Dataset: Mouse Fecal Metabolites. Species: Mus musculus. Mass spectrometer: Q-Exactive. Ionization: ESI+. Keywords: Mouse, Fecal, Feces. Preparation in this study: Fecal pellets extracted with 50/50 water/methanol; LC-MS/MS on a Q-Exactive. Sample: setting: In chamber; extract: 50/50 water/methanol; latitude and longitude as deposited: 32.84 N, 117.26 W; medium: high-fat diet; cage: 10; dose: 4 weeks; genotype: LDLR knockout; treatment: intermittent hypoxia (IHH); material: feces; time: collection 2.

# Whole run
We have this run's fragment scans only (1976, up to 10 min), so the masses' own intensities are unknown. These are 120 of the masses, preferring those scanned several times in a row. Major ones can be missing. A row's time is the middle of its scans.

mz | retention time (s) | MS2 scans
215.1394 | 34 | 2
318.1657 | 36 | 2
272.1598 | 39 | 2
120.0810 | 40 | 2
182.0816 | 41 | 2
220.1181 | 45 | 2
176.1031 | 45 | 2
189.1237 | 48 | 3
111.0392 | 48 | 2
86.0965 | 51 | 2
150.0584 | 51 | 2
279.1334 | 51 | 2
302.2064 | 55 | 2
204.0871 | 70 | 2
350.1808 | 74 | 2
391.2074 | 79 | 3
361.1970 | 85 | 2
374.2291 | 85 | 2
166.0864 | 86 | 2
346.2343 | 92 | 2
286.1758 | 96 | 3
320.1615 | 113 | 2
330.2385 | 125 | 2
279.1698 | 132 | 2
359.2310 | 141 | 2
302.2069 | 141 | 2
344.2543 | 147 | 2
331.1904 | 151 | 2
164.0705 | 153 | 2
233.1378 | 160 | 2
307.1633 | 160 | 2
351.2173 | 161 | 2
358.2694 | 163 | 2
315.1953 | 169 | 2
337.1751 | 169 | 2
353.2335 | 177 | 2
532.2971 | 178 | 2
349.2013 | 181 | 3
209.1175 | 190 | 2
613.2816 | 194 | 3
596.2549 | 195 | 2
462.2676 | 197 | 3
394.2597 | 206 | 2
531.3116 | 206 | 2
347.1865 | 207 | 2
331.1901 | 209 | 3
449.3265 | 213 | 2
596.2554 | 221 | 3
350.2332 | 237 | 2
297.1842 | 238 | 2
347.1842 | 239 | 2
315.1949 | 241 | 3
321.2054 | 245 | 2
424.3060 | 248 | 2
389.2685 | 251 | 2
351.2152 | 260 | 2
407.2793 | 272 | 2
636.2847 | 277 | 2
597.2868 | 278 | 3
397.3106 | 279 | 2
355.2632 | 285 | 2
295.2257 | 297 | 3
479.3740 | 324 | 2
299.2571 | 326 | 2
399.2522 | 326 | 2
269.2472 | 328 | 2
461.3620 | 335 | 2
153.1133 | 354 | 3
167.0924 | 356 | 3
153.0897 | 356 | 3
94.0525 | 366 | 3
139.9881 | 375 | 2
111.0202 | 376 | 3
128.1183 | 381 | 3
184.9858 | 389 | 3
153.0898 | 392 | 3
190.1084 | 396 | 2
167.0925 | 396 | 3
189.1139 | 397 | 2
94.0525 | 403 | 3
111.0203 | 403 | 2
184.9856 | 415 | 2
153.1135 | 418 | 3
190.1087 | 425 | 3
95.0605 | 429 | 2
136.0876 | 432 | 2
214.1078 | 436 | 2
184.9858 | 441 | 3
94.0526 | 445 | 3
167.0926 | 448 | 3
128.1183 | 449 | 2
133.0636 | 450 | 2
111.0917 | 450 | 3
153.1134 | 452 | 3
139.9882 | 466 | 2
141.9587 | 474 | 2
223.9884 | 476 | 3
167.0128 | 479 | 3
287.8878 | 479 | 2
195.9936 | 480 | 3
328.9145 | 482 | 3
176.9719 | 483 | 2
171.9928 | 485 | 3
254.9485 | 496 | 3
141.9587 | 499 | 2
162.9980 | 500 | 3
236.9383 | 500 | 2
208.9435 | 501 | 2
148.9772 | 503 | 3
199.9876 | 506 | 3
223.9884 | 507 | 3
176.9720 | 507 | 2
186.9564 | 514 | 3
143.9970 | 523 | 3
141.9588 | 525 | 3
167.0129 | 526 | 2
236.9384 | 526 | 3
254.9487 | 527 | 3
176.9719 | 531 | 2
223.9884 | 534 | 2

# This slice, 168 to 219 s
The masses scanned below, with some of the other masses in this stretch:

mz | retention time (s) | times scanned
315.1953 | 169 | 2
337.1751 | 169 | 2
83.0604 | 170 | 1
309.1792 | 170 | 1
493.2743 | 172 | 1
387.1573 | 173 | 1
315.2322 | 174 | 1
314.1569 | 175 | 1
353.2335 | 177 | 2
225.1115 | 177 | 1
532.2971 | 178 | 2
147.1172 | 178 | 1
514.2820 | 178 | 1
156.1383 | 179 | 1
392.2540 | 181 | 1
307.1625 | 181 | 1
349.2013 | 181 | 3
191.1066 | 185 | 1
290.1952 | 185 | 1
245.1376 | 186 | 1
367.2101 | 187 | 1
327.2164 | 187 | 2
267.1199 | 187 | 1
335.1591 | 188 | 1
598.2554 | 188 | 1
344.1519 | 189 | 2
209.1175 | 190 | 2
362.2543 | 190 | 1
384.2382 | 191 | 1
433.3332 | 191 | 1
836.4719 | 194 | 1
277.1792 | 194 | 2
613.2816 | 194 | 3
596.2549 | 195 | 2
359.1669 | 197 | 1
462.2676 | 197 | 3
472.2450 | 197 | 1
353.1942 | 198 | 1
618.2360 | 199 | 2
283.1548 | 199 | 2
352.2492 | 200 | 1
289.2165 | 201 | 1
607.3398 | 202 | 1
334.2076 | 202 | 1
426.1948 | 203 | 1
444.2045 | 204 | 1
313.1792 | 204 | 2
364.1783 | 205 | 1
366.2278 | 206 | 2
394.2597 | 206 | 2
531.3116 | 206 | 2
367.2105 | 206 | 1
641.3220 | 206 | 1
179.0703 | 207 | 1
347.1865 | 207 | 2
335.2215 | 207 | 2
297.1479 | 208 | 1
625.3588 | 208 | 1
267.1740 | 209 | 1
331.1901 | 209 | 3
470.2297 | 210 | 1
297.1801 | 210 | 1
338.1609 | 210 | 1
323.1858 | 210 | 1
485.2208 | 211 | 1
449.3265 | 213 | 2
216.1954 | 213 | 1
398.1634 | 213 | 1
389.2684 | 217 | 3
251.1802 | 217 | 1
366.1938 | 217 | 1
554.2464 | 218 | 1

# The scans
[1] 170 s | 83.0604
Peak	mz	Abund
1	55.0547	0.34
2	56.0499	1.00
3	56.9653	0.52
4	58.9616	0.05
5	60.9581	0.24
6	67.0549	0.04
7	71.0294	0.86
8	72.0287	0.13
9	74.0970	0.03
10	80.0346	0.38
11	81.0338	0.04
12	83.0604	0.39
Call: The ion is C4H7N2+. This scan alone may not settle the call. Some main peaks are unassigned, so the spectrum may be mixed.

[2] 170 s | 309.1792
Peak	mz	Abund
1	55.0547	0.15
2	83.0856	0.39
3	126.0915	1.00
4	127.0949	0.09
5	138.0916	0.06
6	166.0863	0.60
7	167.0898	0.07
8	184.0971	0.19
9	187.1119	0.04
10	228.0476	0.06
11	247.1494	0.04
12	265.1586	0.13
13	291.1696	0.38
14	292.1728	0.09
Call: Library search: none. Ranked ion formulas (unconfirmed): C16H25N2O4+, score 0.73. If right, neutral C16H24N2O4, [M+H]+. Under C16H25N2O4+: fragment formulas: 291.1696 C16H23N2O3+, 184.0971 C9H14NO3+, 166.0863 C9H12NO2+, 138.0916 C8H12NO+, 126.0915 C7H12NO+, 83.0856 C6H11+, 55.0547 C4H7+. Neutral losses: H2O to 291.1696.

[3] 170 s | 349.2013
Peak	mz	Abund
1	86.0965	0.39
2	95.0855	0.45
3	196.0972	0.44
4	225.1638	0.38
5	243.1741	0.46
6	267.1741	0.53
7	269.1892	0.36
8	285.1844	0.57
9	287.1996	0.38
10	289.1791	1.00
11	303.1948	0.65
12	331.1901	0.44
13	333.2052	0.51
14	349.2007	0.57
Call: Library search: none. No formula scored well. Neutral losses: H2O to 331.1901, CH2O2 to 303.1948, C2H4O2 to 289.1791, CH2O2 + H2O to 285.1844. Low-mass fragments fit 95.0855 C7H11+, 86.0965 C5H12N+.

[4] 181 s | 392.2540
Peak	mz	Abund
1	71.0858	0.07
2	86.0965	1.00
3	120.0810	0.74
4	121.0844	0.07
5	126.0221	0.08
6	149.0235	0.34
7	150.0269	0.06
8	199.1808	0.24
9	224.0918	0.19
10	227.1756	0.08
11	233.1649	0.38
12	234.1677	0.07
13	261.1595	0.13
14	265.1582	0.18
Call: Likely formula C21H33N3O4 ([M+H]+, ion C21H34N3O4+). Confidence 0.95.
Possible structures for C21H33N3O4 [M+H]+ (probability):
9% Ile-Phe-Ile, CCC(C)C(N)C(=O)NC(Cc1ccccc1)C(=O)NC(C(=O)O)C(C)CC
7% Leu-Phe-Ile, CCC(C)C(NC(=O)C(Cc1ccccc1)NC(=O)C(N)CC(C)C)C(=O)O
5% Leu-Phe-Leu, CC(C)CC(N)C(=O)NC(Cc1ccccc1)C(=O)NC(CC(C)C)C(=O)O
3% Ile-Phe-Leu, CCC(C)C(N)C(=O)NC(Cc1ccccc1)C(=O)NC(CC(C)C)C(=O)O
76% not listed
Fragment ions:
265.1582 C19H21O+
261.1595 C15H21N2O2+
233.1649 C14H21N2O+
227.1756 C12H23N2O2+
224.0918 C11H14NO4+
199.1808 C11H23N2O+
149.0235 C8H5O3+
120.0810 C8H10N+
86.0965 C5H12N+
71.0858 C5H11+

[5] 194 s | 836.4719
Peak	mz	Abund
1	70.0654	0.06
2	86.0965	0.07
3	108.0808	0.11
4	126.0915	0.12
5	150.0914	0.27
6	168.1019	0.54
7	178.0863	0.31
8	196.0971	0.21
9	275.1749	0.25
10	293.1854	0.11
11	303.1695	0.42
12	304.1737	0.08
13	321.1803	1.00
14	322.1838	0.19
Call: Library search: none. No formula scored well. Low-mass fragments fit 108.0808 C7H10N+, 86.0965 C5H12N+, 70.0654 C4H8N+.

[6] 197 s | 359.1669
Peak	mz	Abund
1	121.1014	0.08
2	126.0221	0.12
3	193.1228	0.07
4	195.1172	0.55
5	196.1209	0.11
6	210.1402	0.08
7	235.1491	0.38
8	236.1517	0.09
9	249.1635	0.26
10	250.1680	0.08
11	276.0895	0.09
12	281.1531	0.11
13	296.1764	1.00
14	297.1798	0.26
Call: Tentative composition C21H27O3S+. Confidence 0.54.
Fragment ions:
296.1764 C20H24O2+•
281.1531 C19H21O2+
249.1635 C19H21+
235.1491 C18H19+
195.1172 C15H15+
193.1228 C12H17O2+
121.1014 C9H13+

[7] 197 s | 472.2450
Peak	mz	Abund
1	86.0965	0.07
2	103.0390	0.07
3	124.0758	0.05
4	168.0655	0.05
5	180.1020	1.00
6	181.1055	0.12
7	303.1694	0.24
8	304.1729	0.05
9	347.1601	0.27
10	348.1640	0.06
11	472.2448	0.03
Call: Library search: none. No formula scored well. Low-mass fragments fit 103.0390 C4H7O3+, 86.0965 C5H12N+.

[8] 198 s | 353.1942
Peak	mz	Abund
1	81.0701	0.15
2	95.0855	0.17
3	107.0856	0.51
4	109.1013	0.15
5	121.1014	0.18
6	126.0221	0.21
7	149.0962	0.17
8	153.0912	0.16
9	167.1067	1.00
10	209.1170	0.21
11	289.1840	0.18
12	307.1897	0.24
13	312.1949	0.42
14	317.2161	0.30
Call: Tentative composition C19H29O6+. This scan alone may not settle the call. Confidence 0.90.
Fragment ions:
312.1949 C17H28O5+•
307.1897 C18H27O4+
209.1170 C12H17O3+
167.1067 C10H15O2+
153.0912 C9H13O2+
149.0962 C10H13O+
121.1014 C9H13+
109.1013 C8H13+
107.0856 C8H11+
95.0855 C7H11+
81.0701 C6H9+

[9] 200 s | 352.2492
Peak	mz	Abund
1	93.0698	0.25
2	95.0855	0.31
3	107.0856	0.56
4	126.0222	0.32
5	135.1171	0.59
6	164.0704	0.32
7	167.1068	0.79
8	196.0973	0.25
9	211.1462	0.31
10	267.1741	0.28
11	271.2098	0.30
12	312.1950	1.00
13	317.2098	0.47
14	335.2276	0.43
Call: The ion is C20H34NO4+. Confidence 0.92.
Fragment ions:
317.2098 C20H29O3+
267.1741 C19H23O+
196.0973 C10H14NO3+
167.1068 C10H15O2+
164.0704 C9H10NO2+
135.1171 C10H15+
107.0856 C8H11+
95.0855 C7H11+
93.0698 C7H9+

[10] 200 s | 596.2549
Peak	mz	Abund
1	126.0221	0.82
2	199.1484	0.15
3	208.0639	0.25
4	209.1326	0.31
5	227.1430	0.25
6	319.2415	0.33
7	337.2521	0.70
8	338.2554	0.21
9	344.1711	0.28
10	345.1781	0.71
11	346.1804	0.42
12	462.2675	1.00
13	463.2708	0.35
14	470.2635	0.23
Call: [M+H]+ of C26H45NO10S2; a weak lead is 3-Sulfocholyltaurine, CC(CCC(=O)NCCS(=O)(=O)O)C1CCC2C3C(O)CC4CC(OS(=O)(=O)O)CCC4(C)C3CC(O)C12C or something close to it. Confidence 0.52. Class: Steroids and steroid derivatives.
Possible structures for C26H45NO10S2 [M+H]+ (probability):
14% 3-Sulfocholyltaurine, CC(CCC(=O)NCCS(=O)(=O)O)C1CCC2C3C(O)CC4CC(OS(=O)(=O)O)CCC4(C)C3CC(O)C12C
6% CC(CCC(=O)NCCS(=O)(=O)O)C1CCC2C3C(OS(=O)(=O)O)CC4CC(O)CCC4(C)C3CC(O)C12C
3% CC(CCC(=O)NCCS(=O)(=O)O)C1CCC2C3C(OS(=O)(=O)O)C(O)C4CC(O)CCC4(C)C3CCC12C
77% not listed
Fragment ions:
462.2675 C22H40NO9+
337.2521 C24H33O+
319.2415 C24H31+
227.1430 C16H19O+
209.1326 C16H17+
208.0639 C7H14NO4S+
199.1484 C15H19+
126.0221 C2H8NO3S+

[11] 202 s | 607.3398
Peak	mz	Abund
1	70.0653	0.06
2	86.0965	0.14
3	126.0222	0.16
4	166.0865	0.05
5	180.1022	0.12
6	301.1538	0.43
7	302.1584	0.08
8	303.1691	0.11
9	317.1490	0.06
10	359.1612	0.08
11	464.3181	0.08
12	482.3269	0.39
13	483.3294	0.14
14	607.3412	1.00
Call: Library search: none. Ranked ion formulas (unconfirmed): C32H51N2O7S+, score 0.46. Low-mass fragments fit 86.0965 C5H12N+, 70.0653 C4H8N+.

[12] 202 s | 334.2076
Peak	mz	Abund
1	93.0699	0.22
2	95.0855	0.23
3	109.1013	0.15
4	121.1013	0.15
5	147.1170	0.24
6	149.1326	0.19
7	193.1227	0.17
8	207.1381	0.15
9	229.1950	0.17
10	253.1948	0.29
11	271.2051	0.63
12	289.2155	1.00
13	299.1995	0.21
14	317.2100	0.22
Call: Tentative composition C20H29O4+. The selected precursor is its M+1 isotope peak. Confidence 0.51.

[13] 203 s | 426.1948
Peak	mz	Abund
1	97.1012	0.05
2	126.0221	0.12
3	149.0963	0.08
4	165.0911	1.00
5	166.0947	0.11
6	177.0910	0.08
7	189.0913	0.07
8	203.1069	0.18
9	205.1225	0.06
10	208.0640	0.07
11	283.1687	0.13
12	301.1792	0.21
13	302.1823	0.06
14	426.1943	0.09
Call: Likely formula C21H31NO6S ([M+H]+, ion C21H32NO6S+). Confidence 0.83.
Fragment ions:
426.1943 precursor
301.1792 C19H25O3+
283.1687 C19H23O2+
208.0640 C7H14NO4S+
205.1225 C13H17O2+
203.1069 C13H15O2+
189.0913 C12H13O2+
177.0910 C11H13O2+
165.0911 C10H13O2+
149.0963 C10H13O+
126.0221 C2H8NO3S+
97.1012 C7H13+

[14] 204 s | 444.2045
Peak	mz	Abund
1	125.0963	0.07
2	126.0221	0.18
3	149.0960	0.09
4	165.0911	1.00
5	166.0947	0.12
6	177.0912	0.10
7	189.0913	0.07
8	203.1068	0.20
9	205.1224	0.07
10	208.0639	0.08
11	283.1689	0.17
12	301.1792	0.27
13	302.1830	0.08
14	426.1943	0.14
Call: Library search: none. No formula scored well. Neutral losses: H2O to 426.1943.

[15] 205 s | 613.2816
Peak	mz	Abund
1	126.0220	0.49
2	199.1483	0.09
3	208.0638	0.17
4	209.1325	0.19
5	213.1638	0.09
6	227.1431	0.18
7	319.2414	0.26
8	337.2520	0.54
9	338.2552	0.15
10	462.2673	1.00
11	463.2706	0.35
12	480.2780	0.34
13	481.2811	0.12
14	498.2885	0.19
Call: Elutes with scan 10, and the two masses fit one molecule, C26H45NO10S2, as [M+H]+ there and [M+NH4]+ here. [M+NH4]+ of C26H45NO10S2; a weak lead is 3-Sulfocholyltaurine, CC(CCC(=O)NCCS(=O)(=O)O)C1CCC2C3C(O)CC4CC(OS(=O)(=O)O)CCC4(C)C3CC(O)C12C or something close to it. Confidence 0.52. Class: Steroids and steroid derivatives.
Possible structures for C26H45NO10S2 [M+NH4]+ (probability):
28% 3-Sulfocholyltaurine, CC(CCC(=O)NCCS(=O)(=O)O)C1CCC2C3C(O)CC4CC(OS(=O)(=O)O)CCC4(C)C3CC(O)C12C
14% CC(CCC(=O)NCCS(=O)(=O)O)C1CCC2C3C(OS(=O)(=O)O)CC4CC(O)CCC4(C)C3CC(O)C12C
3% CC(CCC(=O)NCCS(=O)(=O)O)C1CCC2C3C(O)CC4CC(O)CCC4(C)C3CC(OS(=O)(=O)O)C12C (in silico)
55% not listed
Fragment ions:
480.2780 C22H42NO10+
462.2673 C22H40NO9+
227.1431 C16H19O+
213.1638 C16H21+
208.0638 C7H14NO4S+
199.1483 C15H19+
126.0220 C2H8NO3S+

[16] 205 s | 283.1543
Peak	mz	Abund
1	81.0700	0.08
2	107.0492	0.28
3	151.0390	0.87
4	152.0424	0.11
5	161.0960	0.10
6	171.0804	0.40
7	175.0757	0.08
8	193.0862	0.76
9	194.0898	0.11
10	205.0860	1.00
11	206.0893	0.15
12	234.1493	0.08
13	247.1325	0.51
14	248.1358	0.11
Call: Likely formula C15H22O5 ([M+H]+, ion C15H23O5+). Confidence 0.85.
Fragment ions:
247.1325 C15H19O3+
205.0860 C12H13O3+
193.0862 C11H13O3+
171.0804 C12H11O+
161.0960 C11H13O+
151.0390 C8H7O3+
107.0492 C7H7O+
81.0700 C6H9+

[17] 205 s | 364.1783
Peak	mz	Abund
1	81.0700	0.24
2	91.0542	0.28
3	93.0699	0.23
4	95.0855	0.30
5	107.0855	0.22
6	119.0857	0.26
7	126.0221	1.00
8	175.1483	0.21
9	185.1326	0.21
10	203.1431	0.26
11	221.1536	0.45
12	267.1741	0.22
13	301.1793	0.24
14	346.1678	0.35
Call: A weak lead: FA 14:2;O2 amide of taurine, C16H29NO6S, [M+H]+. Confidence 0.67.
Fragment ions:
346.1678 C16H28NO5S+
221.1536 C14H21O2+
203.1431 C14H19O+
185.1326 C14H17+
175.1483 C13H19+
126.0221 C2H8NO3S+
119.0857 C9H11+
107.0855 C8H11+
95.0855 C7H11+
93.0699 C7H9+
91.0542 C7H7+
81.0700 C6H9+

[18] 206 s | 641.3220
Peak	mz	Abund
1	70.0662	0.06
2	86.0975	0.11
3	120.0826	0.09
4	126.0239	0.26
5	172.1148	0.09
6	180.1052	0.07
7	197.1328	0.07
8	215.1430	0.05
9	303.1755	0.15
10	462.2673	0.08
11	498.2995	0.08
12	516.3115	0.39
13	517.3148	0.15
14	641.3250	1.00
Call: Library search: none. No formula scored well. Low-mass fragments fit 86.0975 C5H12N+, 70.0662 C4H8N+.

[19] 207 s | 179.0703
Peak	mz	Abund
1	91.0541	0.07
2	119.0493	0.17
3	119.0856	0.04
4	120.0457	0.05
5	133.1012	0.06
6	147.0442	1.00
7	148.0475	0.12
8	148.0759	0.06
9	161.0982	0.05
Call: [M+H]+ of C10H10O3; best candidate, uncertain: Methyl 4-hydroxycinnamate, COC(=O)C=Cc1ccc(O)cc1. Confidence 0.65.
Possible structures for C10H10O3 [M+H]+ (probability):
65% Methyl 4-hydroxycinnamate, COC(=O)C=Cc1ccc(O)cc1
4% methyl (2E)-3-(3-hydroxyphenyl)acrylate, COC(=O)C=Cc1cccc(O)c1
31% not listed
Fragment ions:
147.0442 C9H7O2+
119.0493 C8H7O+
91.0541 C7H7+

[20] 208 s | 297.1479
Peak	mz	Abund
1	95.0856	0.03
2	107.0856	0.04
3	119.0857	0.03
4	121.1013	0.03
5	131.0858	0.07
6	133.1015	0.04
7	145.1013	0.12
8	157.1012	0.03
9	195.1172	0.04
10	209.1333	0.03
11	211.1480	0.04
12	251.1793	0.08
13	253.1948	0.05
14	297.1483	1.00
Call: Tentative composition C19H21O3+. Confidence 0.75.
Fragment ions:
297.1483 precursor
211.1480 C16H19+
209.1333 C16H17+
195.1172 C15H15+
157.1012 C12H13+
145.1013 C11H13+
133.1015 C10H13+
131.0858 C10H11+
121.1013 C9H13+
119.0857 C9H11+
107.0856 C8H11+
95.0856 C7H11+

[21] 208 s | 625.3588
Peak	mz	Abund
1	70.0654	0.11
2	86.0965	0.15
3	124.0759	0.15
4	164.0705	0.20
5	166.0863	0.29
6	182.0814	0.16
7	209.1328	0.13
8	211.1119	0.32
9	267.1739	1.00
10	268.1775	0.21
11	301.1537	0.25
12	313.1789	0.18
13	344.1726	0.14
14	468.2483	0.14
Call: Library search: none. No formula scored well. Low-mass fragments fit 86.0965 C5H12N+, 70.0654 C4H8N+.

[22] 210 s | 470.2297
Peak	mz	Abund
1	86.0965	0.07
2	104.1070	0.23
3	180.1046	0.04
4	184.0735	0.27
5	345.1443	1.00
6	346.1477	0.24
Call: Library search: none. No formula scored well. Low-mass fragments fit 104.1070 C5H14NO+, 86.0965 C5H12N+.

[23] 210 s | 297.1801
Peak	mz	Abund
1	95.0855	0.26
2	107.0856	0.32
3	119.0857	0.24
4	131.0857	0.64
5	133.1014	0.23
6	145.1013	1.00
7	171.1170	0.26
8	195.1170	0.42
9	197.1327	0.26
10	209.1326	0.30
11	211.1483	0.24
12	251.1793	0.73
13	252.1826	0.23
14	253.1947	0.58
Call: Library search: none. No formula scored well. Low-mass fragments fit 145.1013 C11H13+, 133.1014 C10H13+, 131.0857 C10H11+, 119.0857 C9H11+, 107.0856 C8H11+, 95.0855 C7H11+.

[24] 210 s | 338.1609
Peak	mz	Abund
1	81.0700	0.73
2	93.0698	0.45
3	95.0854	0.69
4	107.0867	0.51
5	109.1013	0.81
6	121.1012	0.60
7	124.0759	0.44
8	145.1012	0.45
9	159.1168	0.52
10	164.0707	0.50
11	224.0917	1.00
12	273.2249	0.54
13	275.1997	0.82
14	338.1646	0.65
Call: Tentative composition C14H28NO6S+. The call may need more than this one scan. Confidence 0.51.
Fragment ions:
338.1646 precursor
224.0917 C11H14NO4+
164.0707 C9H10NO2+
159.1168 C12H15+
145.1012 C11H13+
124.0759 C7H10NO+
121.1012 C9H13+
109.1013 C8H13+
95.0854 C7H11+
93.0698 C7H9+
81.0700 C6H9+

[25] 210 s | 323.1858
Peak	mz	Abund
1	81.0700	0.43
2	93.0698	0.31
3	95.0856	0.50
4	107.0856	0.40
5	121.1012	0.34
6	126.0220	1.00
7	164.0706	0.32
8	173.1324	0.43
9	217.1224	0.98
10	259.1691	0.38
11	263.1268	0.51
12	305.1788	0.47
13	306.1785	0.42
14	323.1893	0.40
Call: Tentative composition C18H27O5+. Confidence 0.55.
Fragment ions:
323.1893 precursor
263.1268 C15H19O4+
259.1691 C17H23O2+
217.1224 C14H17O2+
173.1324 C13H17+
121.1012 C9H13+
107.0856 C8H11+
95.0856 C7H11+
93.0698 C7H9+
81.0700 C6H9+

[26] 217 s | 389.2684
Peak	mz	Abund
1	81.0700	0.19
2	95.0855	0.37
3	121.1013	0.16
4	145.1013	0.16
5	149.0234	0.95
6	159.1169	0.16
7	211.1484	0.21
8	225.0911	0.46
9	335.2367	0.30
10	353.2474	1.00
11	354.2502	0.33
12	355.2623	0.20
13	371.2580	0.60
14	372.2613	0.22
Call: The ion is C24H37O4+. Confidence 1.00. Class: Steroids and steroid derivatives.
Fragment ions:
371.2580 C24H35O3+
353.2474 C24H33O2+
335.2367 C24H31O+
211.1484 C16H19+
159.1169 C12H15+
149.0234 C8H5O3+
145.1013 C11H13+
121.1013 C9H13+
95.0855 C7H11+
81.0700 C6H9+

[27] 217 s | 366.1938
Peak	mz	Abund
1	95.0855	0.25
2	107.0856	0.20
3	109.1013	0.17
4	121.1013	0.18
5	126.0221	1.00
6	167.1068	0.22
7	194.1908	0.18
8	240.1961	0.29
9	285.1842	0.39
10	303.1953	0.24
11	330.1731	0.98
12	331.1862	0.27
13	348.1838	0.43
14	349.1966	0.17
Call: Likely formula C16H31NO6S ([M+H]+, ion C16H32NO6S+). Confidence 0.98.
Possible structures for C16H31NO6S [M+H]+ (probability):
18% O=C(O)CCCCCCCCCCCCC(=O)NCCS(=O)(=O)O (in silico)
82% not listed
Fragment ions:
348.1838 C16H30NO5S+
330.1731 C16H28NO4S+
240.1961 C14H26NO2+
194.1908 C13H24N+
167.1068 C10H15O2+
126.0221 C2H8NO3S+
121.1013 C9H13+
109.1013 C8H13+
107.0856 C8H11+
95.0855 C7H11+

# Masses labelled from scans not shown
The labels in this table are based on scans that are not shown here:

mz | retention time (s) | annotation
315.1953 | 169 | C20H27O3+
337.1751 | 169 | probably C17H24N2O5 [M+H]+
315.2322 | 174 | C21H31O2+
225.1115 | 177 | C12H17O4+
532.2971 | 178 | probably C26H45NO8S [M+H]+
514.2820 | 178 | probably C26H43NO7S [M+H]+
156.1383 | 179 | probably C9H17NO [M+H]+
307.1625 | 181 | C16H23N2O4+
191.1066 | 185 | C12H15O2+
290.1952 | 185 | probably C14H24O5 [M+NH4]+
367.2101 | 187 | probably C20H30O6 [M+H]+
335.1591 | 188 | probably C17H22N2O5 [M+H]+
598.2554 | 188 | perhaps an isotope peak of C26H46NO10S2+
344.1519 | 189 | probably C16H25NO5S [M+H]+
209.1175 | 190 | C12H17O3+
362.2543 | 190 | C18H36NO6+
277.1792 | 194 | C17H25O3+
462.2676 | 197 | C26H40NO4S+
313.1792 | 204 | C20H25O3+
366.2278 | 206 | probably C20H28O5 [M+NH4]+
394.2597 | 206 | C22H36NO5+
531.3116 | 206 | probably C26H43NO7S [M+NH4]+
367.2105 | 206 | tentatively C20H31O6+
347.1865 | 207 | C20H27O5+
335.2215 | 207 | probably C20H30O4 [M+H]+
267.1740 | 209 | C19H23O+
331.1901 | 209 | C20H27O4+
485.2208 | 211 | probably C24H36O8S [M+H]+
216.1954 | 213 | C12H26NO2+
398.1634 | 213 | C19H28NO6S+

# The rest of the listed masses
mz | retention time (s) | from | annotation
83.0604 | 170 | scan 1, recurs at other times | probably C4H7N2+ (the spectrum may be mixed) (perhaps background, or a peak's tail)
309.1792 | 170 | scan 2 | not assigned
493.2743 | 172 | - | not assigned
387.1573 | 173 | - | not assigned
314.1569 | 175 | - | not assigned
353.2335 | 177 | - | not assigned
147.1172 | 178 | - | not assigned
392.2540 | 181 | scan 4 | probably C21H33N3O4 [M+H]+
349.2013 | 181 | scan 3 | not assigned
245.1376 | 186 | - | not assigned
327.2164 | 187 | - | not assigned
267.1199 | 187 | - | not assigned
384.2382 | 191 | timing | probably [M+NH4]+ of the molecule that gives 367.2101 (C20H30O6)
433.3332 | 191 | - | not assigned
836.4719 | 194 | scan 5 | not assigned
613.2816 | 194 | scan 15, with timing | probably [M+NH4]+ of the molecule that gives 596.2549 (tentatively 3-Sulfocholyltaurine or an isomer)
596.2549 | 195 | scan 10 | tentatively 3-Sulfocholyltaurine or an isomer, C26H45NO10S2 [M+H]+
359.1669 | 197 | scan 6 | tentatively C21H27O3S+
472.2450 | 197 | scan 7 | not assigned
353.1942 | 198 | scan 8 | tentatively C19H29O6+
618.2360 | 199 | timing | probably [M+Na]+ of the molecule that gives 596.2549 (tentatively 3-Sulfocholyltaurine or an isomer)
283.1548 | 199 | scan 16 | probably C15H22O5 [M+H]+
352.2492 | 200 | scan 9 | C20H34NO4+
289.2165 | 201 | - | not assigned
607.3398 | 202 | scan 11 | not assigned
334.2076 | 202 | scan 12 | perhaps an isotope peak of C20H29O4+
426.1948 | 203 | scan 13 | probably C21H31NO6S [M+H]+
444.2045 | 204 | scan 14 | not assigned
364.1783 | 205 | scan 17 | tentatively FA 14:2;O2 amide of taurine, C16H29NO6S [M+H]+
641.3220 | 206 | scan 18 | not assigned
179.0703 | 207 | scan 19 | tentatively Methyl 4-hydroxycinnamate, C10H10O3 [M+H]+
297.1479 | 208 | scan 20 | tentatively C19H21O3+
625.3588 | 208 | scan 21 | not assigned
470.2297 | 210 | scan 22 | not assigned
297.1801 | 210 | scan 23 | not assigned
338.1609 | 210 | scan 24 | tentatively C14H28NO6S+
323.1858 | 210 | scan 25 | tentatively C18H27O5+
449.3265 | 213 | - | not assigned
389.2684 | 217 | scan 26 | C24H37O4+
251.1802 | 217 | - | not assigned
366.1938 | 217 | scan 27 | probably C16H31NO6S [M+H]+
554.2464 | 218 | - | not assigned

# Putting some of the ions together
- At 187 s, 2 masses probably come from one molecule, C20H30O6: 367.2101 [M+H]+ and 384.2382 [M+NH4]+.
- At 195 s, 3 masses probably come from one molecule, tentatively 3-Sulfocholyltaurine or an isomer (C26H45NO10S2): 596.2549 [M+H]+, 618.2360 [M+Na]+ and 613.2816 [M+NH4]+.